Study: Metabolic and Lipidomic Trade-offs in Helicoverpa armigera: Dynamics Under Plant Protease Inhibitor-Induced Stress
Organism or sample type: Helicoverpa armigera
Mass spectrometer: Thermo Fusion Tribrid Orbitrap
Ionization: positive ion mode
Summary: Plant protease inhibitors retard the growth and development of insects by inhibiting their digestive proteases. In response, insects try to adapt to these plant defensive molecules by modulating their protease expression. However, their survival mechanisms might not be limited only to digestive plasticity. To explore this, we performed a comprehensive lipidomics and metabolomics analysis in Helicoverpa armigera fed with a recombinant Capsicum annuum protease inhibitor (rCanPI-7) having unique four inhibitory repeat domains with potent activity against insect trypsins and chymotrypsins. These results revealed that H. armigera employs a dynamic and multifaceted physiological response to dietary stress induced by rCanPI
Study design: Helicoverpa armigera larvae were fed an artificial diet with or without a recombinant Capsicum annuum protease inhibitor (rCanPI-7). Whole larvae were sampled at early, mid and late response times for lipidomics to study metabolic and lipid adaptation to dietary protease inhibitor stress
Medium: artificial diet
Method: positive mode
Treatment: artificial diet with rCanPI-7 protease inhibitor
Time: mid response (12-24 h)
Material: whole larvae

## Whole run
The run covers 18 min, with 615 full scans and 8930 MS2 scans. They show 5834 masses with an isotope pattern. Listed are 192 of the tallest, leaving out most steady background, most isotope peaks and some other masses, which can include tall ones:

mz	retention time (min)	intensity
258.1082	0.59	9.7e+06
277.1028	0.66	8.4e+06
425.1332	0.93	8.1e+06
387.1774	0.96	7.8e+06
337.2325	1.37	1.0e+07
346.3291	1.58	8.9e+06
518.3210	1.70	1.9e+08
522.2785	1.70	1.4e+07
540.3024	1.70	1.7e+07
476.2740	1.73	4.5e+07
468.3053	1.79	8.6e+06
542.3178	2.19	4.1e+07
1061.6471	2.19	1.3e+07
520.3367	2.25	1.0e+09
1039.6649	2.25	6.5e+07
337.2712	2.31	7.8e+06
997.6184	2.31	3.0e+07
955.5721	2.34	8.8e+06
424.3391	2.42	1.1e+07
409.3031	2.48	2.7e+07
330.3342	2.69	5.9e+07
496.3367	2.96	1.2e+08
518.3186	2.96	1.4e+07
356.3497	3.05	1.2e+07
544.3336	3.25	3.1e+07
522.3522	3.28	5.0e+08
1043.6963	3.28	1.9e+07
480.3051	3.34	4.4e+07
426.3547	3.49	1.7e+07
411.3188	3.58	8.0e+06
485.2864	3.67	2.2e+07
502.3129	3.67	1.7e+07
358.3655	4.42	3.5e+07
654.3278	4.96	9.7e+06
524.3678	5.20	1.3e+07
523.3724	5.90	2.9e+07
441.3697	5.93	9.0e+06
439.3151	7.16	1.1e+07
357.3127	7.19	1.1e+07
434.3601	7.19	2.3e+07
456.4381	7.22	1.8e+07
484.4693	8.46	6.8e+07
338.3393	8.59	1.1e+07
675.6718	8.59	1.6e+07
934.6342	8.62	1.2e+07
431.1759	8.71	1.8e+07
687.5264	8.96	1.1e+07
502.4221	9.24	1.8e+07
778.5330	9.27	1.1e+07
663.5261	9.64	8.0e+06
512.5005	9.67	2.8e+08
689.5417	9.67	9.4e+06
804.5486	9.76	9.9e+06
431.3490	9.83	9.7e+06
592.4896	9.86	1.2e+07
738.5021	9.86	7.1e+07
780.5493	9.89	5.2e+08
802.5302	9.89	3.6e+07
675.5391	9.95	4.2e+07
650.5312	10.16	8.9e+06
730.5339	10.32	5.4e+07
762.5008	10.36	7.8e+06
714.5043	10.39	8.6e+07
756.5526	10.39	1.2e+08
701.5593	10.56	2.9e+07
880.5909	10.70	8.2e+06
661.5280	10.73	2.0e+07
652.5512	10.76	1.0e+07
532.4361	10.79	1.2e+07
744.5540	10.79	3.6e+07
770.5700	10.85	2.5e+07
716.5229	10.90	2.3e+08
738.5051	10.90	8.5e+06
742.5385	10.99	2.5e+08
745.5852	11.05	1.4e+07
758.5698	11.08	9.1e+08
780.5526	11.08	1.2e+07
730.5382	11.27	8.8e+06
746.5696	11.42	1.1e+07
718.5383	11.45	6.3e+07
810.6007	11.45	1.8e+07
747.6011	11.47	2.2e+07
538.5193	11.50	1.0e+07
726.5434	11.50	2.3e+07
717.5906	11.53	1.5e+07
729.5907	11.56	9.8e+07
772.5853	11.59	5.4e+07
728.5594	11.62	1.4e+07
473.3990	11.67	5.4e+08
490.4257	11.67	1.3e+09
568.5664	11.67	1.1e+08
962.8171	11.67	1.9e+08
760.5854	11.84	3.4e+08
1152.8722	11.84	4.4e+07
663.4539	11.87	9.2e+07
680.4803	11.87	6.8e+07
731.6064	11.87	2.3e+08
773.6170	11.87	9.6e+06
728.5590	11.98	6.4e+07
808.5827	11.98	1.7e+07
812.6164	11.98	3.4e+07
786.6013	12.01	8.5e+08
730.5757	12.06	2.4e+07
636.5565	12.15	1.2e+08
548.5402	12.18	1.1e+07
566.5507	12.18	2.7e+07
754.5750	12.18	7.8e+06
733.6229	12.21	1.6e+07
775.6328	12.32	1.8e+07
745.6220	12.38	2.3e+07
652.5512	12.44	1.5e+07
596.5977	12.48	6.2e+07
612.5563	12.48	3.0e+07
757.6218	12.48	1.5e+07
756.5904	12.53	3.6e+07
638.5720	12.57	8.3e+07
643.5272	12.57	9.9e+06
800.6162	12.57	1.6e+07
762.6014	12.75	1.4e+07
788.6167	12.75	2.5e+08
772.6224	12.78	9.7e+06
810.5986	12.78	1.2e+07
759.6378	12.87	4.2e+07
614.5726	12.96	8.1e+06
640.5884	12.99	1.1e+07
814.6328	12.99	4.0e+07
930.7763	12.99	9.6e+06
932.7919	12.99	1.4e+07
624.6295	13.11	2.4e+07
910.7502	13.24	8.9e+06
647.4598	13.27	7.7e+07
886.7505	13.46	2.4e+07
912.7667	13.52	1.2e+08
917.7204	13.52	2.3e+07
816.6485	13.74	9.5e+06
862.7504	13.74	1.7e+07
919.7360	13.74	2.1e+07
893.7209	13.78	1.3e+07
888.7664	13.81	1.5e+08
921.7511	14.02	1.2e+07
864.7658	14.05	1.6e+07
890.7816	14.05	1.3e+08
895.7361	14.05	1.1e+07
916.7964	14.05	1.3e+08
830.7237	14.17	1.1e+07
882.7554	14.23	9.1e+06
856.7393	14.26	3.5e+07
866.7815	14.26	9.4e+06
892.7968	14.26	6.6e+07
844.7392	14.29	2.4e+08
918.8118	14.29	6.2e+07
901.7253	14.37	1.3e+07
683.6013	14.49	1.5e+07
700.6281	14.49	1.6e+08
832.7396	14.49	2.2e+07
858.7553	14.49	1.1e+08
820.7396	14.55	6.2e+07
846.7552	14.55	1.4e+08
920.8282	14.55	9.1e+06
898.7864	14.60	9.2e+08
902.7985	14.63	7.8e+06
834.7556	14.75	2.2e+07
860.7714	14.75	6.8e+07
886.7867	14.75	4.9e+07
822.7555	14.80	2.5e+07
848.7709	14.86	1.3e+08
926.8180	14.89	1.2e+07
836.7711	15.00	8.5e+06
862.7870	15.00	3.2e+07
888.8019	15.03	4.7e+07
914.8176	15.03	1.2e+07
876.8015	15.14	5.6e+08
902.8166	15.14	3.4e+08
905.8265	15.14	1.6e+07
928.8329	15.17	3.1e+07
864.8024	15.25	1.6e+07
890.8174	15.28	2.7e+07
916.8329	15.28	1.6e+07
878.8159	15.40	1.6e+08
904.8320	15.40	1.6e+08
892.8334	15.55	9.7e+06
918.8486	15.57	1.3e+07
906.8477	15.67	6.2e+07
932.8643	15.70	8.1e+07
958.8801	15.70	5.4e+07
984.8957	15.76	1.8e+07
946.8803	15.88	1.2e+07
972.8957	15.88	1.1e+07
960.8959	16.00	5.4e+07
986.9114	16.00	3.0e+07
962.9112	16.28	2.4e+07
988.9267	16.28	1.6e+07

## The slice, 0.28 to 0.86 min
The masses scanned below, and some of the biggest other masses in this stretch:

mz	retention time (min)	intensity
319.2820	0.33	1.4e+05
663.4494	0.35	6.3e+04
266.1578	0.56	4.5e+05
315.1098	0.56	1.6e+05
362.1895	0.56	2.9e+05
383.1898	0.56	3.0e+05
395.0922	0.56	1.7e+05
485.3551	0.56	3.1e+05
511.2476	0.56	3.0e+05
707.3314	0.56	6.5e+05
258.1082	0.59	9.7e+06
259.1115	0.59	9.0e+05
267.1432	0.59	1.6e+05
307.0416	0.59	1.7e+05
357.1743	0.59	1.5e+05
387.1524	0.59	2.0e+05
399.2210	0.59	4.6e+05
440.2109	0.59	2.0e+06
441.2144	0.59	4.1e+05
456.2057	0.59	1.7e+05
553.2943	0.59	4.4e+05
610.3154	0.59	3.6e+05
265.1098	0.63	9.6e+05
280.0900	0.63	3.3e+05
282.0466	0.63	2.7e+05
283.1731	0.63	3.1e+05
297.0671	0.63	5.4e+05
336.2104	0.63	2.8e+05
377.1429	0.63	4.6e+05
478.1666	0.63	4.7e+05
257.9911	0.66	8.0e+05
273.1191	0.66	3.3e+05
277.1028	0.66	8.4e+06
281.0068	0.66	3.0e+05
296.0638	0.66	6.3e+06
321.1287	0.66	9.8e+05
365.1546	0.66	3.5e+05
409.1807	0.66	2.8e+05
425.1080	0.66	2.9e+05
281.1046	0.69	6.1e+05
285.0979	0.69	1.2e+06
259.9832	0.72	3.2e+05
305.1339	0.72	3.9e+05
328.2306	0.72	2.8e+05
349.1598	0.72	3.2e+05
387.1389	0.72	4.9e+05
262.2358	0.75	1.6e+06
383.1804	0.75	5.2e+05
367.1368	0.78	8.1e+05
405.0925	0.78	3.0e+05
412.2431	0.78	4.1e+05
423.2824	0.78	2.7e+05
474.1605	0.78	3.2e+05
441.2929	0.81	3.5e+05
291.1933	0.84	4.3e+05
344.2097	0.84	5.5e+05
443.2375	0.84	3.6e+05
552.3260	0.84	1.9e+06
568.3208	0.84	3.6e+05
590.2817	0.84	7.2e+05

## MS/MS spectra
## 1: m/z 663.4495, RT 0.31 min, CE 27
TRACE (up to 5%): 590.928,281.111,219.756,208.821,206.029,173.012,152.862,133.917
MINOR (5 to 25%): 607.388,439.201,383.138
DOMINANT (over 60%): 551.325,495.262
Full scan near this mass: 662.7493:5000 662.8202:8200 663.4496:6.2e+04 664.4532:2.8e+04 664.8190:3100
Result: Putatively Tris(2,4-di-tert-butylphenyl)phosphate (C42H63O4P, [M+H]+): CC(C)(C)c1ccc(OP(=O)(Oc2ccc(C(C)(C)C)cc2C(C)(C)C)Oc2ccc(C(C)(C)C)cc2C(C)(C)C)c(C(C)(C)C)c1.
Annotated peaks: 383.138 C22H24O4P+; 439.201 C26H32O4P+; 495.262 C30H40O4P+; 551.325 C34H48O4P+; 607.388 C38H56O4P+ (C4H8 lost)

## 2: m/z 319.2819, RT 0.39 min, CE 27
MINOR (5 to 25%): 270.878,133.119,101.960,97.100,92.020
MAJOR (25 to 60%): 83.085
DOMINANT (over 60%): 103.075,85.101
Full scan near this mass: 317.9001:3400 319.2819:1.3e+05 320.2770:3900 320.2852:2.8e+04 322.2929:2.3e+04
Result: Ion C18H39O4+, likely [M+H]+ of C18H38O4; structure open. Estimated probability 0.94.
Candidates for C18H38O4 [M+H]+, with the chance of each: 1-[2-[2-(2-methoxyethoxy)ethoxy]ethoxy]undecane, CCCCCCCCCCCOCCOCCOCCOC, p=11%; not listed, p=89%
Annotated peaks: 83.085 C6H11+; 85.101 C6H13+; 97.100 C7H13+; 103.075 C5H11O2+

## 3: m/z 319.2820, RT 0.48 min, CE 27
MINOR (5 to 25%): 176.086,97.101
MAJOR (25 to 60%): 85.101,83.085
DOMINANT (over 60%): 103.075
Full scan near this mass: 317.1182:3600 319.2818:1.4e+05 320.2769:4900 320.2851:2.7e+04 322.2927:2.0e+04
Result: Ion C18H39O4+, likely [M+H]+ of C18H38O4; structure open. Estimated probability 0.95.
Candidates for C18H38O4 [M+H]+, with the chance of each: 1-[2-[2-(2-methoxyethoxy)ethoxy]ethoxy]undecane, CCCCCCCCCCCOCCOCCOCCOC, p=11%; not listed, p=89%
Annotated peaks: 83.085 C6H11+; 85.101 C6H13+; 97.101 C7H13+; 103.075 C5H11O2+

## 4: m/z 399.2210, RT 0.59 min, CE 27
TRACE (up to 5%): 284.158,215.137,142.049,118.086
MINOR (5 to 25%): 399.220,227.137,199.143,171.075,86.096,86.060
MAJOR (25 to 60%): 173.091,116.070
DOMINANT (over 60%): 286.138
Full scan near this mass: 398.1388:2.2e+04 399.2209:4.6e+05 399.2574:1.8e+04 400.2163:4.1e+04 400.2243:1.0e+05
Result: Ion C18H31N4O6+, likely [M+H]+ of C18H30N4O6; structure open. Estimated probability 0.98.
Annotated peaks: 86.060 C4H8NO+; 86.096 C5H12N+; 116.070 C5H10NO2+; 142.049 C6H8NO3+; 171.075 C7H11N2O3+; 173.091 C7H13N2O3+; 199.143 C10H19N2O2+; 227.137 C11H19N2O3+; 286.138 C12H20N3O5+; 399.220 C18H31N4O6+ precursor

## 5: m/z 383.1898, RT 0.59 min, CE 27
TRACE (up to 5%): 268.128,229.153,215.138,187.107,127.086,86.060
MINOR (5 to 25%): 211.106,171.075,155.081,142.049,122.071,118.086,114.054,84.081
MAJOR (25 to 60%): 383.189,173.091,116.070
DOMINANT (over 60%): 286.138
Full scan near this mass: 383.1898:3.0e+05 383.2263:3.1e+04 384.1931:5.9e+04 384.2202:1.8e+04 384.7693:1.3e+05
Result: Ion C17H27N4O6+, likely [M+H]+ of C17H26N4O6; structure open. Estimated probability 0.98.
Candidates for C17H26N4O6 [M+H]+, with the chance of each: O=C(O)C1CCCN1C(=O)CNC(=O)C1CC(O)CN1C(=O)C1CCCN1 (in silico), p=22%; not listed, p=78%
Annotated peaks: 84.081 C5H10N+; 114.054 C5H8NO2+; 116.070 C5H10NO2+; 118.086 C5H12NO2+; 122.071 C6H8N3+; 127.086 C6H11N2O+; 142.049 C6H8NO3+; 155.081 C7H11N2O2+; 171.075 C7H11N2O3+; 173.091 C7H13N2O3+; 211.106 C10H15N2O3+; 215.138 C10H19N2O3+; 268.128 C12H18N3O4+; 286.138 C12H20N3O5+ (C5H7NO lost); 383.189 C17H27N4O6+ precursor

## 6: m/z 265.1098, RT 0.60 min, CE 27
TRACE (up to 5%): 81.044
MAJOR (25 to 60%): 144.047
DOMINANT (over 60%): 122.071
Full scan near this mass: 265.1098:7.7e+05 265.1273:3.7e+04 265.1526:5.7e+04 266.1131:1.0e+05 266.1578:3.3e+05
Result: Composition C12H17N4OS+; not identified further. Estimated probability 1.00. Likely class: Diazines.
Annotated peaks: 122.071 C6H8N3+; 144.047 C6H10NOS+

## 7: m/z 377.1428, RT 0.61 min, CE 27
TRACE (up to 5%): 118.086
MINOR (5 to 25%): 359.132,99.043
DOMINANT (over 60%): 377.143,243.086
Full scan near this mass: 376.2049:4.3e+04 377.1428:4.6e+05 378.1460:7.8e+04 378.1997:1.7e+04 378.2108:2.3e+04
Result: Likely Riboflavin, Cc1cc2nc3c(=O)[nH]c(=O)nc-3n(CC(O)C(O)C(O)CO)c2cc1C (C17H20N4O6, [M+H]+). Estimated probability 0.88.
Candidates for C17H20N4O6 [M+H]+, with the chance of each: Riboflavin, Cc1cc2nc3c(=O)[nH]c(=O)nc-3n(CC(O)C(O)C(O)CO)c2cc1C, p=88%; not listed, p=12%
Annotated peaks: 99.043 C5H7O2+; 359.132 C17H19N4O5+ (H2O lost); 377.143 C17H21N4O6+ precursor

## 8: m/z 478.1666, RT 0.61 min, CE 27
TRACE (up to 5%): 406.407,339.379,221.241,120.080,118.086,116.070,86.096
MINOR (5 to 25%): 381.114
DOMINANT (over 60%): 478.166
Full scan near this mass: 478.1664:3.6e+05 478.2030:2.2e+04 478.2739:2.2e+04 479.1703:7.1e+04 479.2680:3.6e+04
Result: Low-mass fragments fit 118.086 C5H12NO2+, 116.070 C5H10NO2+, 86.096 C5H12N+. Tentative formulas, best first: C18H28N3O12+, score 0.21; C30H24NO5+, score 0.10. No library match.

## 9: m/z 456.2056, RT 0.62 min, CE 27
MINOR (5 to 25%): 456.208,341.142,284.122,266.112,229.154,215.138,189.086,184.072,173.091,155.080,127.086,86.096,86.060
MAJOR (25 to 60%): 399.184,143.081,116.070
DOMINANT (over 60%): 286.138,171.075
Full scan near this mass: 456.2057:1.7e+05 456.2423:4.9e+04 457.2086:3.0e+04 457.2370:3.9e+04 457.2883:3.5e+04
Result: Ion C19H30N5O8+, likely [M+H]+ of C19H29N5O8; structure open. Estimated probability 0.95.
Candidates for C19H29N5O8 [M+H]+, with the chance of each: NCC(=O)N1CC(O)CC1C(=O)N1CC(O)CC1C(=O)NCC(=O)N1CCCC1C(=O)O (in silico), p=22%; not listed, p=78%
Annotated peaks: 86.060 C4H8NO+; 86.096 C5H12N+; 116.070 C5H10NO2+; 127.086 C6H11N2O+; 143.081 C6H11N2O2+; 155.080 C7H11N2O2+; 171.075 C7H11N2O3+; 173.091 C7H13N2O3+; 189.086 C7H13N2O4+; 215.138 C10H19N2O3+; 229.154 C11H21N2O3+; 266.112 C12H16N3O4+; 284.122 C12H18N3O5+; 286.138 C12H20N3O5+; 341.142 C14H21N4O6+; 399.184 C17H27N4O7+ (C2H3NO lost); 456.208 C19H30N5O8+ precursor

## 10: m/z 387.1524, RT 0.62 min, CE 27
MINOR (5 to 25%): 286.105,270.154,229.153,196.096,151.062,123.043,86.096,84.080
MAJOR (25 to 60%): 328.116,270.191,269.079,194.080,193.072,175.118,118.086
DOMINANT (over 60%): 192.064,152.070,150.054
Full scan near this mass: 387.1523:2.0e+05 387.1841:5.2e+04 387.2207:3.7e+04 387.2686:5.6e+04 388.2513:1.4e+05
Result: [M+H]+ of C20H22N2O6; a weak lead is N-Acetyldopamine dimer-3, CC(=O)NCCc1ccc2c(c1)OC(NC(C)=O)C(c1ccc(O)c(O)c1)O2 or something close to it. This scan alone may not settle the call. Estimated probability 0.51.
Candidates for C20H22N2O6 [M+H]+, with the chance of each: N-Acetyldopamine dimer-3, CC(=O)NCCc1ccc2c(c1)OC(NC(C)=O)C(c1ccc(O)c(O)c1)O2, p=31%; N-Acetyldopamine dimer-1, CC(=O)NCCc1ccc2c(c1)OC(c1ccc(O)c(O)c1)C(NC(C)=O)O2, p=29%; not listed, p=40%
Annotated peaks: 84.080 C5H10N+; 86.096 C5H12N+; 118.086 C5H12NO2+; 123.043 C7H7O2+; 150.054 C8H8NO2+; 152.070 C8H10NO2+; 192.064 C10H10NO3+; 194.080 C10H12NO3+; 196.096 C10H14NO3+; 269.079 C16H13O4+; 286.105 C16H16NO4+; 328.116 C18H18NO5+ (C2H5NO lost)

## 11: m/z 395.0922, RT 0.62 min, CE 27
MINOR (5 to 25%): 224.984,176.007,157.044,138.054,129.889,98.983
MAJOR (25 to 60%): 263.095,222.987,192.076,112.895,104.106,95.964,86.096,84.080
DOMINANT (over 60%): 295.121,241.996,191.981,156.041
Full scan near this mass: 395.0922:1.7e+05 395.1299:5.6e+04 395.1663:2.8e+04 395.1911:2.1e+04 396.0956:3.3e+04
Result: Low-mass fragments fit 104.106 C5H14NO+, 86.096 C5H12N+, 84.080 C5H10N+. Formula: undetermined. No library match.

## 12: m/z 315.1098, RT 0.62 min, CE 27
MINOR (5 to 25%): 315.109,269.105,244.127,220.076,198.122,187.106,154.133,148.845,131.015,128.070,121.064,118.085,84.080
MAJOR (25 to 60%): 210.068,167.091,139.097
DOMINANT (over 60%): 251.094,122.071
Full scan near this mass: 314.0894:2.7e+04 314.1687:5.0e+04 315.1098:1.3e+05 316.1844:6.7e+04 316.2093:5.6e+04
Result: Mass differences fit CH2O2 + H2O to 251.094. Low-mass fragments fit 118.085 C5H12NO2+, 84.080 C5H10N+. Formula: undetermined. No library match.

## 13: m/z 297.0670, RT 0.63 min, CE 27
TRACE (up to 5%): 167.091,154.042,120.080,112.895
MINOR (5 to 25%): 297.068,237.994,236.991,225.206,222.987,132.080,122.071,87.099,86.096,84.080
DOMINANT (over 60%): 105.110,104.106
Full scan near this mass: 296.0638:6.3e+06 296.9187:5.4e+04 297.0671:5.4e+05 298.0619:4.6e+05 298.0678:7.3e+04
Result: Low-mass fragments fit 132.080 C9H10N+, 86.096 C5H12N+, 84.080 C5H10N+. Formula: undetermined. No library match.

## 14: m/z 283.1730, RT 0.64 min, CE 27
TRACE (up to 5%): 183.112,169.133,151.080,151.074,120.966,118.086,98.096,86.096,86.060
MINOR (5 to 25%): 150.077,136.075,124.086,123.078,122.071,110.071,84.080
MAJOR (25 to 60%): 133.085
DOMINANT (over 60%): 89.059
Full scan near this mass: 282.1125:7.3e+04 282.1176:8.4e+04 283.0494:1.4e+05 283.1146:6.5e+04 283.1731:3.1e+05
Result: Low-mass fragments fit 89.059 C4H9O2+, 84.080 C5H10N+. Formula: undetermined. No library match.

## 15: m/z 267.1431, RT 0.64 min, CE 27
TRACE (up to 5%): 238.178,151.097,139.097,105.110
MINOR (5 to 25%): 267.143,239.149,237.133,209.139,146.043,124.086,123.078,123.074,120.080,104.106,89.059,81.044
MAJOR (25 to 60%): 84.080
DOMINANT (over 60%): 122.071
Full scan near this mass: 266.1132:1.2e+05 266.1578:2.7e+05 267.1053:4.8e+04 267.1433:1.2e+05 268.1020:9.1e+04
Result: Best ion formula, uncertain: C12H19N4O3+. Estimated probability 0.68. The spectrum may be mixed.
Annotated peaks: 81.044 C4H5N2+; 84.080 C5H10N+; 104.106 C5H14NO+; 120.080 C8H10N+; 122.071 C6H8N3+; 124.086 C6H10N3+; 139.097 C6H11N4+; 151.097 C7H11N4+; 209.139 C10H17N4O+ (C2H2O2 lost); 237.133 C11H17N4O2+ (CH2O lost); 239.149 C11H19N4O2+ (CO lost); 267.143 C12H19N4O3+ precursor

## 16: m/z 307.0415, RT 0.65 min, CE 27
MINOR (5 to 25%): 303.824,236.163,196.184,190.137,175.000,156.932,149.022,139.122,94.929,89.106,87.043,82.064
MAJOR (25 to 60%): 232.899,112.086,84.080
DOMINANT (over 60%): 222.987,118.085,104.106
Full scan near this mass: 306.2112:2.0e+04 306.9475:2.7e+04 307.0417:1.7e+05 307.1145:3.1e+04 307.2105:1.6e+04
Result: Low-mass fragments fit 104.106 C5H14NO+, 89.106 C4H13N2+, 87.043 C4H7O2+, 84.080 C5H10N+. Formula: undetermined. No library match.

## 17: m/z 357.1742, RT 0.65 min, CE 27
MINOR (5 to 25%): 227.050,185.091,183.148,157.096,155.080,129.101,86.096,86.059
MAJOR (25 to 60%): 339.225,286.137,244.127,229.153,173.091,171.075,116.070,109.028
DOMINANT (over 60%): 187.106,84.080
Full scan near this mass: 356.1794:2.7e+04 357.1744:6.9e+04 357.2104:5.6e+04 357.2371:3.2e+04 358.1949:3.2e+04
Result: Best ion formula, uncertain: C15H25N4O6+. Estimated probability 0.71. The spectrum may be mixed.
Annotated peaks: 84.080 C5H10N+; 86.059 C4H8NO+; 86.096 C5H12N+; 109.028 C6H5O2+; 116.070 C5H10NO2+; 129.101 C6H13N2O+; 155.080 C7H11N2O2+; 157.096 C7H13N2O2+; 171.075 C7H11N2O3+; 173.091 C7H13N2O3+; 183.148 C10H19N2O+; 185.091 C8H13N2O3+; 187.106 C8H15N2O3+; 229.153 C11H21N2O3+; 244.127 C10H18N3O4+; 286.137 C12H20N3O5+ (C3H5NO lost)

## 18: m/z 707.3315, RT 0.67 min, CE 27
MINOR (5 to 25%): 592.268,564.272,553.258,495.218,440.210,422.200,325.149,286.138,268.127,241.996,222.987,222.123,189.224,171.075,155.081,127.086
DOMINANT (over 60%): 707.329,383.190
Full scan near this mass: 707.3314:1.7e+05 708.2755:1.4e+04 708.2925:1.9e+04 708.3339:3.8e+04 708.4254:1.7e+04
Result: Formula: undetermined. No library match.

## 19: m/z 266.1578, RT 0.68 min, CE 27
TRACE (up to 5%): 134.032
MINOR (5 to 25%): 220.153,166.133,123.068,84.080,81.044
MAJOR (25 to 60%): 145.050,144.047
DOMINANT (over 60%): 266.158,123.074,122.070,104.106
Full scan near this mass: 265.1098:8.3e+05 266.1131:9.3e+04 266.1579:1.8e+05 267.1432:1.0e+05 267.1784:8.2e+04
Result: Composition C11H24NO6+; not identified further. This scan alone may not settle the call. The spectrum may be mixed.

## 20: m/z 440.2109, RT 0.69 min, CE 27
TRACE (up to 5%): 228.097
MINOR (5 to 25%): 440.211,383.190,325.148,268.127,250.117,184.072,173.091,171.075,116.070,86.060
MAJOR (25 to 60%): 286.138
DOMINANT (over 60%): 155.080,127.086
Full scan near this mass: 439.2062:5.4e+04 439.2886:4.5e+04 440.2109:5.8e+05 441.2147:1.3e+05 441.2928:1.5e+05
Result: [M+H]+ of C19H29N5O7; a weak lead is NCC(=O)N1CCCC1C(=O)N1CC(O)CC1C(=O)NCC(=O)N1CCCC1C(=O)O or something close to it. This scan alone may not settle the call. Estimated probability 0.67.
Annotated peaks: 86.060 C4H8NO+; 116.070 C5H10NO2+; 127.086 C6H11N2O+; 155.080 C7H11N2O2+; 171.075 C7H11N2O3+; 173.091 C7H13N2O3+; 250.117 C12H16N3O3+; 268.127 C12H18N3O4+; 286.138 C12H20N3O5+; 325.148 C14H21N4O5+; 383.190 C17H27N4O6+ (C2H3NO lost); 440.211 C19H30N5O7+ precursor

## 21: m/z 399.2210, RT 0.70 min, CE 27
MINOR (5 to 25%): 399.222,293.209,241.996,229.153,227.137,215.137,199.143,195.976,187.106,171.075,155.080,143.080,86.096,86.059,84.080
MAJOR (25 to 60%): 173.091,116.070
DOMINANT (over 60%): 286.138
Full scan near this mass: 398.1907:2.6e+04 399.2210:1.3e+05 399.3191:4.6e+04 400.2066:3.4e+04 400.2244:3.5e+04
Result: Best ion formula, uncertain: C18H31N4O6+. This scan alone may not settle the call. Estimated probability 0.78. The spectrum may be mixed.
Annotated peaks: 84.080 C5H10N+; 86.059 C4H8NO+; 86.096 C5H12N+; 116.070 C5H10NO2+; 143.080 C6H11N2O2+; 155.080 C7H11N2O2+; 171.075 C7H11N2O3+; 173.091 C7H13N2O3+; 187.106 C8H15N2O3+; 199.143 C10H19N2O2+; 215.137 C10H19N2O3+; 227.137 C11H19N2O3+; 229.153 C11H21N2O3+; 286.138 C12H20N3O5+; 399.222 C18H31N4O6+ precursor

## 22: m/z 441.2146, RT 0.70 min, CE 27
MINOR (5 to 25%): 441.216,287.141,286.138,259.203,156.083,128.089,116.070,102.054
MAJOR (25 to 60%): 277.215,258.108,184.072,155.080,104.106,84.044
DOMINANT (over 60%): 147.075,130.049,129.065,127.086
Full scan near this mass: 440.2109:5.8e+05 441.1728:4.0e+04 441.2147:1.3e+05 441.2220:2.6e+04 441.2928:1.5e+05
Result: Low-mass fragments fit 130.049 C5H8NO3+, 116.070 C5H10NO2+, 104.106 C5H14NO+, 102.054 C4H8NO2+, 84.044 C4H6NO+. Formula: undetermined. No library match. The spectrum may be mixed.

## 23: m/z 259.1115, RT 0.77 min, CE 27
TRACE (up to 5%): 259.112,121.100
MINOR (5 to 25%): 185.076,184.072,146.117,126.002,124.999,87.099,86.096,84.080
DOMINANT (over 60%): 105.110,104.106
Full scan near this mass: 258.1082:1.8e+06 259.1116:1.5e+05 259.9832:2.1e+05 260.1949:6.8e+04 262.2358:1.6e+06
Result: Best ion formula, uncertain: C8H21NO6P+. The selected precursor is its M+1 isotope peak. Estimated probability 0.70.

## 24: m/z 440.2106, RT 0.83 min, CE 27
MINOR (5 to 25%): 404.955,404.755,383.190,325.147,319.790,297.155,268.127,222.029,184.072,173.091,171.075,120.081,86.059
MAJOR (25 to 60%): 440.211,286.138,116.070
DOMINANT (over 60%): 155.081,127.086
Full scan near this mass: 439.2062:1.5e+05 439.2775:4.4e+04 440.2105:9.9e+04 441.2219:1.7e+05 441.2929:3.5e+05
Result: [M+H]+ of C19H29N5O7; probably NCC(=O)N1CCCC1C(=O)N1CC(O)CC1C(=O)NCC(=O)N1CCCC1C(=O)O or a near isomer. Estimated probability 0.70.
Annotated peaks: 86.059 C4H8NO+; 116.070 C5H10NO2+; 120.081 C8H10N+; 127.086 C6H11N2O+; 155.081 C7H11N2O2+; 171.075 C7H11N2O3+; 173.091 C7H13N2O3+; 268.127 C12H18N3O4+; 286.138 C12H20N3O5+; 297.155 C13H21N4O4+; 325.147 C14H21N4O5+; 383.190 C17H27N4O6+ (C2H3NO lost); 440.211 C19H30N5O7+ precursor

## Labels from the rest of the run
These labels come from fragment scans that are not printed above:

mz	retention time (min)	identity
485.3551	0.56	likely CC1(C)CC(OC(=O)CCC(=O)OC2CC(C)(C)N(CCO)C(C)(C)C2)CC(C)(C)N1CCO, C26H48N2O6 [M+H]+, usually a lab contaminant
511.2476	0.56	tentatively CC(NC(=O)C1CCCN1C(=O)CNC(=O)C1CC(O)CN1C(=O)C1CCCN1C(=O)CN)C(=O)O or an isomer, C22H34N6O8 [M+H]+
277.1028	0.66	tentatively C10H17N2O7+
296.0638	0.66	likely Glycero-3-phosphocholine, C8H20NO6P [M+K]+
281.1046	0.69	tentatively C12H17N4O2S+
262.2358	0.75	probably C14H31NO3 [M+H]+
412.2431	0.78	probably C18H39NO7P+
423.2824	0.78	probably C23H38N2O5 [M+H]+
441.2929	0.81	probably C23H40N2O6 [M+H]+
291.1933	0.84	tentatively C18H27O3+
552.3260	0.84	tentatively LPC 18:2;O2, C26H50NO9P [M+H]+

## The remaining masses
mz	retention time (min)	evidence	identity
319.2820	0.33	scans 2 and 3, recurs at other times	probably C18H38O4 [M+H]+ (perhaps background, or a peak's tail)
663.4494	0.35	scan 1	putatively Tris(2,4-di-tert-butylphenyl)phosphate, C42H63O4P [M+H]+, usually a lab contaminant
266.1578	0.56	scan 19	probably C11H24NO6+ (the spectrum may be mixed)
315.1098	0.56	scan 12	unknown
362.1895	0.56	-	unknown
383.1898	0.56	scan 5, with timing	C17H27N4O6+, probably an in-source fragment of the molecule that gives 440.2109 (C19H29N5O7)
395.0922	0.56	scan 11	unknown
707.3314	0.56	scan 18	unknown
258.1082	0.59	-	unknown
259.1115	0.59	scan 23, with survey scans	probably an isotope peak of 258.1082
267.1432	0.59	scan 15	tentatively C12H19N4O3+ (the spectrum may be mixed)
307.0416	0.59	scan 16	unknown
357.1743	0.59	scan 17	tentatively C15H25N4O6+ (the spectrum may be mixed)
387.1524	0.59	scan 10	tentatively N-Acetyldopamine dimer-3 or an isomer, C20H22N2O6 [M+H]+
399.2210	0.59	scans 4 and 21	probably C18H30N4O6 [M+H]+
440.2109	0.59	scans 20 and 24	likely NCC(=O)N1CCCC1C(=O)N1CC(O)CC1C(=O)NCC(=O)N1CCCC1C(=O)O or an isomer, C19H29N5O7 [M+H]+
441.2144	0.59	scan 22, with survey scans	probably an isotope peak of 440.2109
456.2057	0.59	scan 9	probably C19H29N5O8 [M+H]+
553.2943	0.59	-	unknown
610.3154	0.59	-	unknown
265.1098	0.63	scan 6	C12H17N4OS+
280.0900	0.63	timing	probably [M+Na]+ of the molecule that gives 296.0638 (likely Glycero-3-phosphocholine)
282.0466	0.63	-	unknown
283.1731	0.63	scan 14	unknown
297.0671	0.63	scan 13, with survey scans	probably an isotope peak of 296.0638
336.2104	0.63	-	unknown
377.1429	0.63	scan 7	likely Riboflavin, C17H20N4O6 [M+H]+
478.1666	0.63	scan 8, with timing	probably [M+K]+ of the molecule that gives 440.2109 (C19H29N5O7)
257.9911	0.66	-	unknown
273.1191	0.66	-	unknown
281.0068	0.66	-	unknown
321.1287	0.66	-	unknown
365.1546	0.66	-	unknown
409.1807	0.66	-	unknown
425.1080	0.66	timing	probably [M+K]+ of the molecule that gives 387.1524 (tentatively N-Acetyldopamine dimer-3 or an isomer)
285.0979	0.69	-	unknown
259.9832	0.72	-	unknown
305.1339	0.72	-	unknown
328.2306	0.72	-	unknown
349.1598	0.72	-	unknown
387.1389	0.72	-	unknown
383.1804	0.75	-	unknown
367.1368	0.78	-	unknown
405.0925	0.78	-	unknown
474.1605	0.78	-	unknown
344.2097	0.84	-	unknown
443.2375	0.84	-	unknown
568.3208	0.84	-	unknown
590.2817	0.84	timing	probably [M+K]+ of the molecule that gives 552.3260 (tentatively LPC 18:2;O2)

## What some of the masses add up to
- At 0.59 min, 3 masses probably come from one molecule, likely NCC(=O)N1CCCC1C(=O)N1CC(O)CC1C(=O)NCC(=O)N1CCCC1C(=O)O or an isomer (C19H29N5O7): 440.2109 [M+H]+, 478.1666 [M+K]+ and 383.1898 fragment.
- At 0.59 min, 2 masses probably come from one molecule, tentatively N-Acetyldopamine dimer-3 or an isomer (C20H22N2O6): 387.1524 [M+H]+ and 425.1080 [M+K]+.
- At 0.66 min, 2 masses probably come from one molecule, likely Glycero-3-phosphocholine (C8H20NO6P): 296.0638 [M+K]+ and 280.0900 [M+Na]+.
- At 0.84 min, 2 masses probably come from one molecule, tentatively LPC 18:2;O2 (C26H50NO9P): 552.3260 [M+H]+ and 590.2817 [M+K]+.